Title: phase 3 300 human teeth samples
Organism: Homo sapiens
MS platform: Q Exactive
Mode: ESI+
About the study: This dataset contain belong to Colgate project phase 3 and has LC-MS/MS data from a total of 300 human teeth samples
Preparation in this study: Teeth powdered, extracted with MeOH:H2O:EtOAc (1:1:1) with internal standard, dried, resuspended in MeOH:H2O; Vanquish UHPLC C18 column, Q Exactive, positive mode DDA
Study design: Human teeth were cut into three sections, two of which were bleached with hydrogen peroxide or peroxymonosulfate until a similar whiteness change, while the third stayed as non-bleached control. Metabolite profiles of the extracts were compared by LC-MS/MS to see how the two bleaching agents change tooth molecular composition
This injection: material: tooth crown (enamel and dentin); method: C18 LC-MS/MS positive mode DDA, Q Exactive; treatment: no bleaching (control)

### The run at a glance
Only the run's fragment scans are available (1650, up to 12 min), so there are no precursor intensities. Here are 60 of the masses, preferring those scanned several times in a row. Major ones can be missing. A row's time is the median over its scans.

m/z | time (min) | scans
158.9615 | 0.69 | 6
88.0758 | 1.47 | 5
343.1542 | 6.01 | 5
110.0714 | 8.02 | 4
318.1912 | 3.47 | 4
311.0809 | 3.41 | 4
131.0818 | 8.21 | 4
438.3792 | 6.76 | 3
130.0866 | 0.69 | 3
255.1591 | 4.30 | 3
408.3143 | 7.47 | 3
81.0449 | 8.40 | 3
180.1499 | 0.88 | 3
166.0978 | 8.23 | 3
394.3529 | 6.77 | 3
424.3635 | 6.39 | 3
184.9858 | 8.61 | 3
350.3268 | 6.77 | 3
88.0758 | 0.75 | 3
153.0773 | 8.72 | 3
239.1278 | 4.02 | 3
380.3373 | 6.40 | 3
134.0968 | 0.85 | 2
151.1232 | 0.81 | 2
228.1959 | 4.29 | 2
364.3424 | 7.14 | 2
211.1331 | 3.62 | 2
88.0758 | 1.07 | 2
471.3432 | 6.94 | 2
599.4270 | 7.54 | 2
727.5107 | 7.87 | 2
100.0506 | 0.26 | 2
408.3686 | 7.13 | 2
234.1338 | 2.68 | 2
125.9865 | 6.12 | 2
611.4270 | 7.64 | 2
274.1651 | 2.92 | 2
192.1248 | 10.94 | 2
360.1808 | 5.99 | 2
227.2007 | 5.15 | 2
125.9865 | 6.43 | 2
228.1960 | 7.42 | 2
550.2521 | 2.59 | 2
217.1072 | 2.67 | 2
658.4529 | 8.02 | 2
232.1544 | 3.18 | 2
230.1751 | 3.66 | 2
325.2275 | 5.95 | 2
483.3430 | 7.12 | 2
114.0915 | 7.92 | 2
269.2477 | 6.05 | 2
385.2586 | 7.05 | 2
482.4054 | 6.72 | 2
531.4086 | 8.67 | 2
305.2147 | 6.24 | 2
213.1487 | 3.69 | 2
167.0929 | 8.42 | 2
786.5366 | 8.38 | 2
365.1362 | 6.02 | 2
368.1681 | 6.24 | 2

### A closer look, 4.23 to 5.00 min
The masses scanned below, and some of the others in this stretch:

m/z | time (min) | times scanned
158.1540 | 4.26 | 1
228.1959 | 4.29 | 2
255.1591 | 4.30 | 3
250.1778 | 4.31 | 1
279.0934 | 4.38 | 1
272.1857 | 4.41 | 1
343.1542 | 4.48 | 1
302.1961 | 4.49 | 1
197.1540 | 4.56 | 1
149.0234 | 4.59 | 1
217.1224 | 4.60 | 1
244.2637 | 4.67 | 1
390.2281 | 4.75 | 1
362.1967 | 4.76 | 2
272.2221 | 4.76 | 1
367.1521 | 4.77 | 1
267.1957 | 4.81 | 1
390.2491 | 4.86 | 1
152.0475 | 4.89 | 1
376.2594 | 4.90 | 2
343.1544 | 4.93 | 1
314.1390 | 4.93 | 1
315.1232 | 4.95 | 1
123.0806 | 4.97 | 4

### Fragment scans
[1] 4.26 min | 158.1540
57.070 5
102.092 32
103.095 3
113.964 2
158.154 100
C9H20NO+; most likely C9H19NO as [M+H]+. No structure assigned. Estimated probability 0.97.
Fragment ions: 57.070 = C4H9+ (loss of C5H11NO); 102.092 = C5H12NO+ (loss of C4H8); 158.154 = precursor

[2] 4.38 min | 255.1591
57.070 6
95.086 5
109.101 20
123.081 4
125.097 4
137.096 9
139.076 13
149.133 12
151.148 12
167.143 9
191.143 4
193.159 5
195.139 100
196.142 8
C14H23O4+; most likely C14H22O4 as [M+H]+. No structure assigned. Estimated probability 0.91.
Fragment ions: 57.070 = C4H9+ (loss of C10H14O4); 95.086 = C7H11+ (loss of C7H12O4); 109.101 = C8H13+ (loss of C6H10O4); 123.081 = C8H11O+ (loss of C6H12O3); 137.096 = C9H13O+ (loss of C5H10O3); 139.076 = C8H11O2+ (loss of C6H12O2); 149.133 = C11H17+ (loss of C3H6O4); 151.148 = C11H19+ (loss of C3H4O4); 167.143 = C11H19O+ (loss of C3H4O3); 191.143 = C13H19O+ (loss of CH2O2 + H2O); 193.159 = C13H21O+ (loss of CH2O3); 195.139 = C12H19O2+ (loss of C2H4O2)

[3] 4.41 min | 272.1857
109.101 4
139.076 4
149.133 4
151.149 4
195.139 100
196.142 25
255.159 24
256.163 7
The ion is C14H26NO4+. Estimated probability 1.00.
Fragment ions: 109.101 = C8H13+ (loss of C6H13NO4); 151.149 = C11H19+ (loss of C3H7NO4); 195.139 = C12H19O2+ (loss of C2H7NO2); 255.159 = C14H23O4+ (loss of NH3)

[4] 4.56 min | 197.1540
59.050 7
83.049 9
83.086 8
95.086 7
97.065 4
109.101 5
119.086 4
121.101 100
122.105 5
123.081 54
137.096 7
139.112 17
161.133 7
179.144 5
The ion is C12H21O2+. Estimated probability 1.00.
Fragment ions: 59.050 = C3H7O+ (loss of C9H14O); 83.049 = C5H7O+ (loss of C7H14O); 83.086 = C6H11+ (loss of C6H10O2); 95.086 = C7H11+ (loss of C5H10O2); 109.101 = C8H13+ (loss of C4H8O2); 119.086 = C9H11+; 121.101 = C9H13+ (loss of C3H8O2); 123.081 = C8H11O+ (loss of C4H10O); 137.096 = C9H13O+ (loss of C3H8O); 139.112 = C9H15O+ (loss of C3H6O); 161.133 = C12H17+ (loss of 2 H2O); 179.144 = C12H19O+ (loss of H2O)

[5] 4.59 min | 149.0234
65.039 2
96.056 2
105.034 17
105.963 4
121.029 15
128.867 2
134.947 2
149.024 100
The ion is C8H5O3+. Estimated probability 1.00.
Fragment ions: 65.039 = C5H5+ (loss of C3O3); 105.034 = C7H5O+ (loss of CO2); 121.029 = C7H5O2+ (loss of CO); 149.024 = precursor

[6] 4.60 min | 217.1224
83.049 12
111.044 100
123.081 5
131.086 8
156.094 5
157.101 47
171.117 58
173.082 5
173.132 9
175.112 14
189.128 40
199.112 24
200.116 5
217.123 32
The ion is C14H17O2+. Estimated probability 1.00.
Fragment ions: 83.049 = C5H7O+ (loss of C9H10O); 111.044 = C6H7O2+ (loss of C8H10); 123.081 = C8H11O+ (loss of C6H6O); 131.086 = C10H11+ (loss of C4H6O2); 157.101 = C12H13+ (loss of C2H4O2); 171.117 = C13H15+ (loss of CH2O2); 173.132 = C13H17+ (loss of CO2); 175.112 = C12H15O+ (loss of C2H2O); 189.128 = C13H17O+ (loss of CO); 199.112 = C14H15O+ (loss of H2O); 217.123 = precursor

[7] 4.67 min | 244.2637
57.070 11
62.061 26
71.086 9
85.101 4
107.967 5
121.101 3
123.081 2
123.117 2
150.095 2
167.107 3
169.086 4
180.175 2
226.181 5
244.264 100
C15H34NO+; most likely C15H33NO as [M+H]+. No structure assigned. Estimated probability 0.98. Likely class: Organonitrogen compounds.
Fragment ions: 57.070 = C4H9+ (loss of C11H25NO); 62.061 = C2H8NO+ (loss of C13H26); 71.086 = C5H11+ (loss of C10H23NO); 85.101 = C6H13+ (loss of C9H21NO); 123.117 = C9H15+; 244.264 = precursor
Structure candidates for C15H33NO [M+H]+, most likely first: 48% 2-(tridecan-2-ylamino)ethanol, CCCCCCCCCCCC(C)NCCO; 52% something else

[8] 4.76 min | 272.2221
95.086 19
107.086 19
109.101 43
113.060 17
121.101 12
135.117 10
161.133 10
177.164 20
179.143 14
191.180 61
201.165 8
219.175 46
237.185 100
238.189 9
C15H30NO3+; most likely C15H26O3 as [M+NH4]+. No structure assigned. Estimated probability 0.98.
Fragment ions: 95.086 = C7H11+ (loss of C8H19NO3); 107.086 = C8H11+; 109.101 = C8H13+ (loss of C7H17NO3); 113.060 = C6H9O2+ (loss of C9H21NO); 121.101 = C9H13+; 135.117 = C10H15+; 161.133 = C12H17+; 177.164 = C13H21+; 179.143 = C12H19O+; 191.180 = C14H23+; 201.165 = C15H21+; 219.175 = C15H23O+ (loss of 2 H2O + NH3); 237.185 = C15H25O2+ (loss of H2O + NH3)

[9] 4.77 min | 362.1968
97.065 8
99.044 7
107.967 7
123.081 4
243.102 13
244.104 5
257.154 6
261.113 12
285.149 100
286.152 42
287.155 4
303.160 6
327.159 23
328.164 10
C20H28NO5+; most likely C20H24O5 as [M+NH4]+. No structure assigned. Estimated probability 0.96.
Fragment ions: 97.065 = C6H9O+; 99.044 = C5H7O2+; 123.081 = C8H11O+; 243.102 = C15H15O3+ (loss of C5H13NO2); 257.154 = C17H21O2+ (loss of C3H7NO3); 261.113 = C15H17O4+ (loss of C5H11NO); 285.149 = C18H21O3+ (loss of C2H7NO2); 303.160 = C18H23O4+ (loss of C2H5NO); 327.159 = C20H23O4+ (loss of H2O + NH3)

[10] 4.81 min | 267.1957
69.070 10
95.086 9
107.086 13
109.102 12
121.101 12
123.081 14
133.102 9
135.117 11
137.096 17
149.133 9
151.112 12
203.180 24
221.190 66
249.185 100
Level 3: related to the [M+H]+ ion of 3,4-Dimethyl-5-pentyl-2-furanpropanoic acid, CCCCCc1oc(CCC(=O)O)c(C)c1C, with +C2H4 (+28.0313 Da). 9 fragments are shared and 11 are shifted. So [M+H]+ of C16H26O3. The scaffold is a hypothesis.
Fragment ions: 69.070 = C5H9+ (loss of C11H18O3); 95.086 = C7H11+ (loss of C9H16O3); 107.086 = C8H11+ (loss of C8H16O3); 109.102 = C8H13+ (loss of C8H14O3); 121.101 = C9H13+ (loss of C7H14O3); 123.081 = C8H11O+ (loss of C8H16O2); 133.102 = C10H13+ (loss of C6H14O3); 135.117 = C10H15+ (loss of C6H12O3); 137.096 = C9H13O+ (loss of C7H14O2); 151.112 = C10H15O+ (loss of C6H12O2); 203.180 = C15H23+ (loss of CH2O2 + H2O); 221.190 = C15H25O+ (loss of CH2O2); 249.185 = C16H25O2+ (loss of H2O)

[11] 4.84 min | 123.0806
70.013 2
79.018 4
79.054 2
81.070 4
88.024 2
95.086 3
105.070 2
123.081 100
C8H11O+; most likely C8H10O as [M+H]+. No structure assigned. Estimated probability 0.98.
Fragment ions: 79.018 = C5H3O+ (loss of C3H8); 79.054 = C6H7+ (loss of C2H4O); 81.070 = C6H9+ (loss of C2H2O); 95.086 = C7H11+ (loss of CO); 105.070 = C8H9+ (loss of H2O); 123.081 = precursor
Structure candidates for C8H10O [M+H]+, most likely first: 7% 4-Ethylphenol, CCc1ccc(O)cc1; 5% 1-Phenylethanol, CC(O)c1ccccc1; 4% 2-Methylbenzyl alcohol, Cc1ccccc1CO; 3% 2,6-Xylenol, Cc1cccc(C)c1O; 81% something else

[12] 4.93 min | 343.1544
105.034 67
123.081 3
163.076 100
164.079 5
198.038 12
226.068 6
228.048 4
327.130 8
The ion is C20H23O5+. Estimated probability 1.00. Likely class: Benzene and substituted derivatives.
Fragment ions: 105.034 = C7H5O+; 163.076 = C10H11O2+ (loss of C10H12O3)

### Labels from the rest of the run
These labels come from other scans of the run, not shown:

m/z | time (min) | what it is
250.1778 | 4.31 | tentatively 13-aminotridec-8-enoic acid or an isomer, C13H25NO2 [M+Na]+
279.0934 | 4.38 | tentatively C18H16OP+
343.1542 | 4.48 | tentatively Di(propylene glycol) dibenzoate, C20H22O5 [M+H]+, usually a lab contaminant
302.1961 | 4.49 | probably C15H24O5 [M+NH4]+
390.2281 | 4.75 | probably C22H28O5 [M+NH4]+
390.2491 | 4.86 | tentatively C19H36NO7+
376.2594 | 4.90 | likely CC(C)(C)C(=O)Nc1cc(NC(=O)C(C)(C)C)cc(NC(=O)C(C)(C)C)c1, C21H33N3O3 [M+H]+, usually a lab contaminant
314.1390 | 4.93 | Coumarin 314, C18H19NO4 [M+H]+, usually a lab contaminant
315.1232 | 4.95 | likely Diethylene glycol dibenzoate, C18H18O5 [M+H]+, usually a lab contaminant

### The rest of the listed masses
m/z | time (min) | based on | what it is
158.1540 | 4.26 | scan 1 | probably C9H19NO [M+H]+
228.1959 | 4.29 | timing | probably [M+H]+ of the molecule that gives 250.1778 (tentatively 13-aminotridec-8-enoic acid or an isomer)
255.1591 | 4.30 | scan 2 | probably C14H22O4 [M+H]+
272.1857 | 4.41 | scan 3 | C14H26NO4+
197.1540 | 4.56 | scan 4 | C12H21O2+
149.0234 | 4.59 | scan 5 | C8H5O3+
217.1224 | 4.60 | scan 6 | C14H17O2+
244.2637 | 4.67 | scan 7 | probably C15H33NO [M+H]+
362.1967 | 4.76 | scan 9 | probably C20H24O5 [M+NH4]+
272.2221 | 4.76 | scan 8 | probably C15H26O3 [M+NH4]+
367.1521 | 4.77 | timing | probably [M+Na]+ of the molecule that gives 362.1967 (C20H24O5)
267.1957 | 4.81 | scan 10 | probably C16H26O3 [M+H]+
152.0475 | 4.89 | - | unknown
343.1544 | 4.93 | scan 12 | C20H23O5+
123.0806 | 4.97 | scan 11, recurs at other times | probably C8H10O [M+H]+ (perhaps background, or a peak's tail)

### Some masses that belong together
- At 4.31 min, 2 masses probably come from one molecule, tentatively 13-aminotridec-8-enoic acid or an isomer (C13H25NO2): 250.1778 [M+Na]+ and 228.1959 [M+H]+.
- At 4.76 min, 2 masses probably come from one molecule, C20H24O5: 362.1967 [M+NH4]+ and 367.1521 [M+Na]+.